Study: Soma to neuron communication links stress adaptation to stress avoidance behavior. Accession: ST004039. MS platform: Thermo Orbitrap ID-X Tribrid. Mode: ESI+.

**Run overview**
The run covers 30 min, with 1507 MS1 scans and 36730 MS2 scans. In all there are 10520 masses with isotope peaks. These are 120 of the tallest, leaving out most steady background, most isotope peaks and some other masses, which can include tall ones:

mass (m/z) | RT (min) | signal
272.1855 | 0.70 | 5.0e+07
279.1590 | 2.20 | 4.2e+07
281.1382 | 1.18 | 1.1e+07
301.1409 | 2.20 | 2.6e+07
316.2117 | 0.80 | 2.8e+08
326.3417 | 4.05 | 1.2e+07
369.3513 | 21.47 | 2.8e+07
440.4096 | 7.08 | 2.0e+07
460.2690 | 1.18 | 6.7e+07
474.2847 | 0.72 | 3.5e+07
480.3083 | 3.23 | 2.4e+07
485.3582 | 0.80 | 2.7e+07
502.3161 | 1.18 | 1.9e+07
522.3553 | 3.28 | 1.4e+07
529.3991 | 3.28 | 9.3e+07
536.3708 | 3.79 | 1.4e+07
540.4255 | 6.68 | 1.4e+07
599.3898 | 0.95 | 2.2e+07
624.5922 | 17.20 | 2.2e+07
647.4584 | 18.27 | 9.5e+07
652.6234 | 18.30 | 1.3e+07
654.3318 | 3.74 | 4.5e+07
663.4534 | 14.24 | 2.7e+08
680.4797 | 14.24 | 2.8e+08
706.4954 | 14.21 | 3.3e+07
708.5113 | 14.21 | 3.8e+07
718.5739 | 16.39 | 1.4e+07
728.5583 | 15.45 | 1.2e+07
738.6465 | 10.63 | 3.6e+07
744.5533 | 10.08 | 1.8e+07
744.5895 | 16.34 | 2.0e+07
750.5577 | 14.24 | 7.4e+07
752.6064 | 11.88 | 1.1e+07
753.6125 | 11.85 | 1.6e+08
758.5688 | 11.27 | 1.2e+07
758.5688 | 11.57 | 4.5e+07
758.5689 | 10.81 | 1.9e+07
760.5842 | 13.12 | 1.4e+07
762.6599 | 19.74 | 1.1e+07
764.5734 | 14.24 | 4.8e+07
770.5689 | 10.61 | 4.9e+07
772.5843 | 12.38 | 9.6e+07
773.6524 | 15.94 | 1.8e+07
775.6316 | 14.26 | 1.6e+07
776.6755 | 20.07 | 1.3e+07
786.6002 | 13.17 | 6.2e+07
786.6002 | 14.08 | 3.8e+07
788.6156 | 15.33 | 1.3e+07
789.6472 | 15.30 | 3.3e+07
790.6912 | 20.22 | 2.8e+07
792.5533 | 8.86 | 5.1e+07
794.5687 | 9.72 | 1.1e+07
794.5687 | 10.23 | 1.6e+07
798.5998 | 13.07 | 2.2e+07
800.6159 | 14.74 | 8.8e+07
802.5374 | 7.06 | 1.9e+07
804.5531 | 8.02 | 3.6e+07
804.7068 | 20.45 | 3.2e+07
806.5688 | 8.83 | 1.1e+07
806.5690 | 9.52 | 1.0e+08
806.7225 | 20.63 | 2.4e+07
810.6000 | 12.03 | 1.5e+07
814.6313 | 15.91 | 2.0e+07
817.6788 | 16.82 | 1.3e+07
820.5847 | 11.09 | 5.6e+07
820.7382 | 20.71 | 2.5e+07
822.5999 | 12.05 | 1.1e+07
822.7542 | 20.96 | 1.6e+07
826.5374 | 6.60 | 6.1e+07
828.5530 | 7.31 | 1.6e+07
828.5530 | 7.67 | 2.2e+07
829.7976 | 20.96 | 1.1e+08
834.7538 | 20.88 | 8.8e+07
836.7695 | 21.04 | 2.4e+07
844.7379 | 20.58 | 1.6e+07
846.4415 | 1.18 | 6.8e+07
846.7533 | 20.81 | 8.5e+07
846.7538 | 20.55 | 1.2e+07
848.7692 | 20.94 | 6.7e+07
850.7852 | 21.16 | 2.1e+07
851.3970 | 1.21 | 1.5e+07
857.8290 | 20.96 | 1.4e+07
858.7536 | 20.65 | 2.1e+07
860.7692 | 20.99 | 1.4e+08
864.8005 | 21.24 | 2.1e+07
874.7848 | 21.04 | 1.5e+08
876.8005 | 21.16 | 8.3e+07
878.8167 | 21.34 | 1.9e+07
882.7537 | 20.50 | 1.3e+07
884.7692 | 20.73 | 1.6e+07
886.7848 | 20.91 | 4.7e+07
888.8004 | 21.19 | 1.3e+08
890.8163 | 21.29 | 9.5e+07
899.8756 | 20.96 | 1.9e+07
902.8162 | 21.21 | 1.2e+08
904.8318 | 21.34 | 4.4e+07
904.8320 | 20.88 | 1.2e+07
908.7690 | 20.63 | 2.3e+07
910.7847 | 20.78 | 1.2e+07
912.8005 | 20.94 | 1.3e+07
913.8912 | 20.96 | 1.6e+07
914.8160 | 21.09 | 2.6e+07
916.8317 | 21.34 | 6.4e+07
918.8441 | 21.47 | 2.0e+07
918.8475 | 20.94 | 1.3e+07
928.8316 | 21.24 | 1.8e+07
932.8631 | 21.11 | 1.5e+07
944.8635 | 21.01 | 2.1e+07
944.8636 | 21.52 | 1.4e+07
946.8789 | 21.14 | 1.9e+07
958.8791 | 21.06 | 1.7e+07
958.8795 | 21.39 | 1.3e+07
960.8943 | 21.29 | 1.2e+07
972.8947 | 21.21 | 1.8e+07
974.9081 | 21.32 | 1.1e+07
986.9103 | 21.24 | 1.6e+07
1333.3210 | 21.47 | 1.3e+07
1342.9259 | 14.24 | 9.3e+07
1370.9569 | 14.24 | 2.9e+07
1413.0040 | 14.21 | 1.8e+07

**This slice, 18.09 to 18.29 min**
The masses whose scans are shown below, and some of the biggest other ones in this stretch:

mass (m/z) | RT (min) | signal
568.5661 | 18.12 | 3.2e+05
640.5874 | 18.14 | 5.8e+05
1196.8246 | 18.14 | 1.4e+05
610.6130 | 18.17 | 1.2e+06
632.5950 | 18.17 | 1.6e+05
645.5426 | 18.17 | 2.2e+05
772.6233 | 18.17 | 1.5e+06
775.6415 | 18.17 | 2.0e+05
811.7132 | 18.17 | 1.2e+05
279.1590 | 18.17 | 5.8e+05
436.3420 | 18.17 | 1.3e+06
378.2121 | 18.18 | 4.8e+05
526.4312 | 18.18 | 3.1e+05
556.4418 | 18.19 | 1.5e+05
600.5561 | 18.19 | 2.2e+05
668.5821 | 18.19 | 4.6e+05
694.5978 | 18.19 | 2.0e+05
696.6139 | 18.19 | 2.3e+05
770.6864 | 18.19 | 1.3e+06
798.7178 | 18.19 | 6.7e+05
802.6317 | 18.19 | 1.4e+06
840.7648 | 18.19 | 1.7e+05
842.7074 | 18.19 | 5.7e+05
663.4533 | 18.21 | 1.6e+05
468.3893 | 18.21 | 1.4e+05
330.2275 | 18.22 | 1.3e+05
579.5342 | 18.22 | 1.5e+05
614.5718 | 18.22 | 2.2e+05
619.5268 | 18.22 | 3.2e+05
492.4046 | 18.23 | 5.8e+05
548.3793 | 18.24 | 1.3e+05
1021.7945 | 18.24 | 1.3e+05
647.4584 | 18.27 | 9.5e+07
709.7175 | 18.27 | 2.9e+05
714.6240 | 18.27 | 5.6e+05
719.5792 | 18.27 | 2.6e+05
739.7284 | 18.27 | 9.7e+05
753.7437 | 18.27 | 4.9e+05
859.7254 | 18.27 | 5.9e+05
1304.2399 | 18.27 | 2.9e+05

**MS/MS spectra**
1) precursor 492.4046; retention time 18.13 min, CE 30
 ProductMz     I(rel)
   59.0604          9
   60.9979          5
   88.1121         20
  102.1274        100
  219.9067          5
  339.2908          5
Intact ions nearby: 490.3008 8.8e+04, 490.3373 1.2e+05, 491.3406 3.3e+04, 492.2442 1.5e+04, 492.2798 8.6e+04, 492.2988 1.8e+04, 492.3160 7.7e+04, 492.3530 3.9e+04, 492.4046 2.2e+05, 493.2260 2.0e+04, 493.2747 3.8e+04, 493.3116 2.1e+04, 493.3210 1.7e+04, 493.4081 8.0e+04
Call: Ion formula probably C30H54NO4+. (p = 0.65) The spectrum may be mixed.
Fragment ions:
- 102.1274: C6H16N+
- 88.1121: C5H14N+

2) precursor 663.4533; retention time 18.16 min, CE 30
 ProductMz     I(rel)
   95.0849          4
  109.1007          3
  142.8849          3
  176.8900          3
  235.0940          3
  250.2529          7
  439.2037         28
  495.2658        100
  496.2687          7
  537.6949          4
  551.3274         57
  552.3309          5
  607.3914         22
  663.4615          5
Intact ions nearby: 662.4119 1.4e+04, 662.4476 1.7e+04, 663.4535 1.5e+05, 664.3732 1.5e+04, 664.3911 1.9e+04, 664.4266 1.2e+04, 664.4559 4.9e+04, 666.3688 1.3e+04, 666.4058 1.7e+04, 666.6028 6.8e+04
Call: [M+H]+ of C42H63O4P, probably Tris(2,4-di-tert-butylphenyl)phosphate, CC(C)(C)c1ccc(OP(=O)(Oc2ccc(C(C)(C)C)cc2C(C)(C)C)Oc2ccc(C(C)(C)C)cc2C(C)(C)C)c(C(C)(C)C)c1. (p = 0.81). Class: Organic phosphoric acids and derivatives.
Fragment ions:
- 607.3914: C38H56O4P+ (C4H8 lost)
- 551.3274: C34H48O4P+ (C8H16 lost)
- 495.2658: C30H40O4P+ (C12H24 lost)
- 439.2037: C26H32O4P+
- 95.0849: C7H11+
Chance of each structure for C42H63O4P [M+H]+:
- Tris(2,4-di-tert-butylphenyl)phosphate, CC(C)(C)c1ccc(OP(=O)(Oc2ccc(C(C)(C)C)cc2C(C)(C)C)Oc2ccc(C(C)(C)C)cc2C(C)(C)C)c(C(C)(C)C)c1 0.81
- none of these 0.19

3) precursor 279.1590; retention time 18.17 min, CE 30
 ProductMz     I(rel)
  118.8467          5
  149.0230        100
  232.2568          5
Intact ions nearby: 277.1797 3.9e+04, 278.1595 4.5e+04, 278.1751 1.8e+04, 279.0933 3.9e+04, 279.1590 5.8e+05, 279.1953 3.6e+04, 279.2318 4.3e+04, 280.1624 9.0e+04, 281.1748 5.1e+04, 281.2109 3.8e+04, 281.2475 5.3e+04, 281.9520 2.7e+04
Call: Ion formula C16H23O4+; adduct and structure open. (p = 0.94). Class: Benzene and substituted derivatives.
Fragment ions:
- 149.0230: C8H5O3+ (C8H18O lost)
Chance of each structure for C16H22O4 [M+H]+:
- Diisobutyl phthalate, CC(C)COC(=O)c1ccccc1C(=O)OCC(C)C 0.26
- Dibutyl phthalate, CCCCOC(=O)c1ccccc1C(=O)OCCCC 0.06
- Octyl hydrogen phthalate, CCCCCCCCOC(=O)c1ccccc1C(=O)O 0.04
- none of these 0.64

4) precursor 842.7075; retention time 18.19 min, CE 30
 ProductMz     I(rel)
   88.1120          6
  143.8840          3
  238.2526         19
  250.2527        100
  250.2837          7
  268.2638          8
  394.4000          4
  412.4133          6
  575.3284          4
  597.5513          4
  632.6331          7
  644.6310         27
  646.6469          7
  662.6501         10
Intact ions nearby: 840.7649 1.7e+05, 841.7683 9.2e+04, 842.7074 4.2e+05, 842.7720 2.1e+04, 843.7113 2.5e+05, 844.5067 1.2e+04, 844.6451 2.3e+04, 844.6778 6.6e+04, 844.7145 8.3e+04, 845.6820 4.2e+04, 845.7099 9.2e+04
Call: [M+H]+ of HexCer 43:1;O3, C49H95NO9. (p = 0.96).
Fragment ions:
- 646.6469: C43H84NO2+ (C6H12O7 lost)
- 644.6310: C43H82NO2+ (C6H14O7 lost)
- 632.6331: C42H82NO2+
- 412.4133: C26H54NO2+
- 268.2638: C17H34NO+
- 250.2527: C17H32N+
- 238.2526: C16H32N+
- 88.1120: C5H14N+

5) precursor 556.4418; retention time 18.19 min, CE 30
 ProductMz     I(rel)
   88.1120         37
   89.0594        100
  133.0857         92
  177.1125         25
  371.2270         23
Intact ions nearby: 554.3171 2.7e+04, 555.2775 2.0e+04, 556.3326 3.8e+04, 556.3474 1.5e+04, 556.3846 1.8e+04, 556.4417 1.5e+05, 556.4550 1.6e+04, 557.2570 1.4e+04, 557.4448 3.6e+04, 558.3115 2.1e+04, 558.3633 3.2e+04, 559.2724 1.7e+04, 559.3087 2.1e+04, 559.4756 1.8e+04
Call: Ion formula C28H62NO9+; adduct and structure open. (p = 1.00). Class: Organooxygen compounds.
Fragment ions:
- 371.2270: C16H35O9+ (C12H27N lost)
- 177.1125: C8H17O4+
- 133.0857: C6H13O3+
- 89.0594: C4H9O2+

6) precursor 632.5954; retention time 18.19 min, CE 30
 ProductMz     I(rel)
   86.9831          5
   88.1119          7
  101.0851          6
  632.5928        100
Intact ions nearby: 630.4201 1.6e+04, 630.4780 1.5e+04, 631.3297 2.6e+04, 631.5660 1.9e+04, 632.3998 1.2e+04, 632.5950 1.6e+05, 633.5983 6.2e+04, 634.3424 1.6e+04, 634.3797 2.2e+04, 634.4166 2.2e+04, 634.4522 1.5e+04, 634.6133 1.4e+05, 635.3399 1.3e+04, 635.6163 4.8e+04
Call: [M+Na]+ of Cer 39:0;O2, C39H79NO3. This ion alone may not settle the call. (p = 0.92).
Fragment ions:
- 632.5928: C39H79NNaO3+ (precursor)
- 88.1119: C5H14N+

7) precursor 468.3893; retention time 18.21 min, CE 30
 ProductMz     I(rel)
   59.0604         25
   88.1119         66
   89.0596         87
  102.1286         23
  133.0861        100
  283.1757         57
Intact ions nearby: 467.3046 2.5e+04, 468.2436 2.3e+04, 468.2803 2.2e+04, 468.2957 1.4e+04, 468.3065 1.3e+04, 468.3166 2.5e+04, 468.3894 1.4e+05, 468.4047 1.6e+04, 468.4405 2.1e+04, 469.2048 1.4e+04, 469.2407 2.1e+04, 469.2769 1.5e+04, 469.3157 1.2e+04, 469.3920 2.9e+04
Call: Ion formula C24H54NO7+; adduct and structure open. (p = 0.98) Class: Organooxygen compounds.

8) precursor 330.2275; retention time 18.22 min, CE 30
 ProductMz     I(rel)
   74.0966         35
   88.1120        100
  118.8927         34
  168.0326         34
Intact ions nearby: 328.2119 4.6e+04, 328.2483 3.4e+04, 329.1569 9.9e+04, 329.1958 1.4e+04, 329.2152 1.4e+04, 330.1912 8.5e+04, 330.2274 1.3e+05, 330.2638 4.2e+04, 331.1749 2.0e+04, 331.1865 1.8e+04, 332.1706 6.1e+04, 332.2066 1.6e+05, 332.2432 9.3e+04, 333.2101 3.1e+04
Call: Ion formula probably C17H32NO5+. (p = 0.86).
Fragment ions:
- 88.1120: C5H14N+
- 74.0966: C4H12N+
Chance of each structure for C17H28O5 [M+NH4]+:
- Arteether, CCOC1OC2OC3(C)CCC4C(C)CCC(C1C)C24OO3 0.26
- none of these 0.74

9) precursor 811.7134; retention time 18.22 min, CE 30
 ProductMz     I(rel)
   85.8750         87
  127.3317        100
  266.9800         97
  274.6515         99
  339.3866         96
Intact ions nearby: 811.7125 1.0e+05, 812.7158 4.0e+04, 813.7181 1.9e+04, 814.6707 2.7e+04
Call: Ion formula probably C48H95N2O7+. This ion alone may not settle the call. Some main peaks are unassigned, so the spectrum may be mixed.

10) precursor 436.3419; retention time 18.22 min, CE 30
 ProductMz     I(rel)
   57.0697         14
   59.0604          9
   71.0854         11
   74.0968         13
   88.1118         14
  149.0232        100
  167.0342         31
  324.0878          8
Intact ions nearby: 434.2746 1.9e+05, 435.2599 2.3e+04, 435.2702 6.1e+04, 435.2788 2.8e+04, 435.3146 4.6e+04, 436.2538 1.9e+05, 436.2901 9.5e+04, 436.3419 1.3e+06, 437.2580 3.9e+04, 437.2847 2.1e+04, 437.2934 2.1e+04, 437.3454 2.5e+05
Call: Likely formula C26H42O4 ([M+NH4]+, ion C26H46NO4+). (p = 0.90). Class: Benzene and substituted derivatives.
Fragment ions:
- 167.0342: C8H7O4+
- 149.0232: C8H5O3+
- 71.0854: C5H11+
- 57.0697: C4H9+
Chance of each structure for C26H42O4 [M+NH4]+:
- Dinonyl phthalate, CCCCCCCCCOC(=O)c1ccccc1C(=O)OCCCCCCCCC 0.11
- Octyl decyl phthalate, CCCCCCCCCCOC(=O)c1ccccc1C(=O)OCCCCCCCC 0.05
- 1-O-heptyl 2-O-undecyl benzene-1,2-dicarboxylate, CCCCCCCCCCCOC(=O)c1ccccc1C(=O)OCCCCCCC 0.04
- bis(2-ethylheptyl) benzene-1,2-dicarboxylate, CCCCCC(CC)COC(=O)c1ccccc1C(=O)OCC(CC)CCCCC 0.03
- none of these 0.77

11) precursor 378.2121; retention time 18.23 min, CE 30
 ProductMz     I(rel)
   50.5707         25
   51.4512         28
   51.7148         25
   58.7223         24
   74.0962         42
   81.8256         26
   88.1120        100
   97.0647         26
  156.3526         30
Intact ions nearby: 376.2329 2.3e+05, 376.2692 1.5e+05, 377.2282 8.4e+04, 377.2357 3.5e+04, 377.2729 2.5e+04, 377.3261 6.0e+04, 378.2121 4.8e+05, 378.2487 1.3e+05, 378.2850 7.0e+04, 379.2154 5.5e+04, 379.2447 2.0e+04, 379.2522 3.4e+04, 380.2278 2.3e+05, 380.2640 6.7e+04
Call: Ion formula C17H32NO8+; adduct and structure open. A better scan would help confirm this. (p = 0.94).
Fragment ions:
- 97.0647: C6H9O+

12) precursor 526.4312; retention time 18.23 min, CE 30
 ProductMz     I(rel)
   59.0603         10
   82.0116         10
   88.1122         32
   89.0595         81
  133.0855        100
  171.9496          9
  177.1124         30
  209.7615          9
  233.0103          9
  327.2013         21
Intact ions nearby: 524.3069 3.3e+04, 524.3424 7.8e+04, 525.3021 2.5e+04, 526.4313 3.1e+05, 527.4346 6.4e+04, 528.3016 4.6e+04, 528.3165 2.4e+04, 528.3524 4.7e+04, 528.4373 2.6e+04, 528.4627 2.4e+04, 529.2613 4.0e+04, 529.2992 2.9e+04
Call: Ion formula C27H60NO8+; adduct and structure open. (p = 0.99). Class: Organooxygen compounds.
Fragment ions:
- 327.2013: C14H31O8+ (C13H29N lost)

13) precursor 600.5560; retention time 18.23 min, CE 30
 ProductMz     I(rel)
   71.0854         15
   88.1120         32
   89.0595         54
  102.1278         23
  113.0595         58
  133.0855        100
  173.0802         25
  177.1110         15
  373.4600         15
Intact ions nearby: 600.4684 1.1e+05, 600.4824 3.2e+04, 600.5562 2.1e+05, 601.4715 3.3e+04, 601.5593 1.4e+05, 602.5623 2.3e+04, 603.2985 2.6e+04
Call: Ion formula probably C36H74NO5+. (p = 0.63).
Fragment ions:
- 173.0802: C8H13O4+
- 113.0595: C6H9O2+
- 71.0854: C5H11+

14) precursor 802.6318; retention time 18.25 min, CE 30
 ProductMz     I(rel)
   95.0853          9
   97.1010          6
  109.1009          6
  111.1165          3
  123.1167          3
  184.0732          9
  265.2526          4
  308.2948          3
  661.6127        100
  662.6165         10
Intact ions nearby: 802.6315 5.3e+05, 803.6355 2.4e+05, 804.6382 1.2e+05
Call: Ion formula C45H89NO8P+; adduct and structure open. (p = 1.00). Class: Glycerophospholipids.
Fragment ions:
- 661.6127: C43H81O4+ (C2H8NO4P lost)
- 265.2526: C18H33O+
- 184.0732: C5H15NO4P+
- 109.1009: C8H13+
- 97.1010: C7H13+
- 95.0853: C7H11+

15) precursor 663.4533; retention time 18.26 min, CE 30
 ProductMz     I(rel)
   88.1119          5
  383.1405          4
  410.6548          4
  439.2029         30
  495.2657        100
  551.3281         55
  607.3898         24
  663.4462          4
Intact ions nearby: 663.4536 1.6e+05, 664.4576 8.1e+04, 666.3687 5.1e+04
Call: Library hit: Tris(2,4-di-tert-butylphenyl)phosphate; C42H63O4P; [M+H]+; CC(C)(C)c1ccc(OP(=O)(Oc2ccc(C(C)(C)C)cc2C(C)(C)C)Oc2ccc(C(C)(C)C)cc2C(C)(C)C)c(C(C)(C)C)c1. Class: Organic phosphoric acids and derivatives.
Fragment ions:
- 663.4462: C42H64O4P+ (precursor)
- 607.3898: C38H56O4P+ (C4H8 lost)
- 551.3281: C34H48O4P+ (C8H16 lost)
- 495.2657: C30H40O4P+ (C12H24 lost)
- 439.2029: C26H32O4P+
- 383.1405: C22H24O4P+

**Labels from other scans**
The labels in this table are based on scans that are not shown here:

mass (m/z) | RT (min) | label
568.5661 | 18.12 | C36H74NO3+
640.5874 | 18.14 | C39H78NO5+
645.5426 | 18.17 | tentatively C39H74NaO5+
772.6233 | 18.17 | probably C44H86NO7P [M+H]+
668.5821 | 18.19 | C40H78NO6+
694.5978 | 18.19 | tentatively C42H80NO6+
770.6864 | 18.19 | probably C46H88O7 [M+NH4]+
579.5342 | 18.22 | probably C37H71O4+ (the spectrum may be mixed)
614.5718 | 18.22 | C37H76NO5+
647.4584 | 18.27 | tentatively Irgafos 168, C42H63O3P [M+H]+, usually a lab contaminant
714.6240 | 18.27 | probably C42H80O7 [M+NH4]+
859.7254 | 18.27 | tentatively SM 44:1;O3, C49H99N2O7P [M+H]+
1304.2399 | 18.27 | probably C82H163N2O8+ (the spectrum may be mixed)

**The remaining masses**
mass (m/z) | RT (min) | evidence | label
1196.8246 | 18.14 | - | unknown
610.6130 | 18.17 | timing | probably [M+H]+ of the molecule that gives 632.5950 (likely Cer 39:0;O2)
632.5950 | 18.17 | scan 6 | likely Cer 39:0;O2, C39H79NO3 [M+Na]+
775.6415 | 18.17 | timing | probably [M+Na]+ of the molecule that gives 770.6864 (C46H88O7)
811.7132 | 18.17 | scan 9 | tentatively C48H95N2O7+ (the spectrum may be mixed)
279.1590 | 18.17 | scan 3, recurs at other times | C16H23O4+ (perhaps background, or a peak's tail)
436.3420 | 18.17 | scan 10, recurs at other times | probably C26H42O4 [M+NH4]+ (perhaps background, or a peak's tail)
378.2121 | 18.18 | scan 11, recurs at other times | probably C17H32NO8+ (perhaps background, or a peak's tail)
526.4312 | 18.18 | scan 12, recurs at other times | C27H60NO8+ (perhaps background, or a peak's tail)
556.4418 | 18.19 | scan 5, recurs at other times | C28H62NO9+ (perhaps background, or a peak's tail)
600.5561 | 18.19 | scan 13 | tentatively C36H74NO5+
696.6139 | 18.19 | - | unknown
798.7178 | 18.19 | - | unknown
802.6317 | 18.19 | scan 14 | C45H89NO8P+
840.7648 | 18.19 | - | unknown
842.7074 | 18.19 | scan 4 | HexCer 43:1;O3, C49H95NO9 [M+H]+
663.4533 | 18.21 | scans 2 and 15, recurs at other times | likely Tris(2,4-di-tert-butylphenyl)phosphate, C42H63O4P [M+H]+, usually a lab contaminant (perhaps background, or a peak's tail)
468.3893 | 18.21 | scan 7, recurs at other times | C24H54NO7+ (perhaps background, or a peak's tail)
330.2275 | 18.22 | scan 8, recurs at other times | tentatively C17H32NO5+ (perhaps background, or a peak's tail)
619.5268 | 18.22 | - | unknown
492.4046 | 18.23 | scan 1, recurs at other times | tentatively C30H54NO4+ (the spectrum may be mixed) (perhaps background, or a peak's tail)
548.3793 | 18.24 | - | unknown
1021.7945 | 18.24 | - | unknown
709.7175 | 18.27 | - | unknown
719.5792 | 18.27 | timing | probably [M+Na]+ of the molecule that gives 714.6240 (C42H80O7)
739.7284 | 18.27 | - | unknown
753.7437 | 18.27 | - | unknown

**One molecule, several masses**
- At 18.17 min, 2 masses probably come from one molecule, likely Cer 39:0;O2 (C39H79NO3): 632.5950 [M+Na]+ and 610.6130 [M+H]+.
- At 18.19 min, 2 masses probably come from one molecule, C46H88O7: 770.6864 [M+NH4]+ and 775.6415 [M+Na]+.
- At 18.27 min, 2 masses probably come from one molecule, C42H80O7: 714.6240 [M+NH4]+ and 719.5792 [M+Na]+.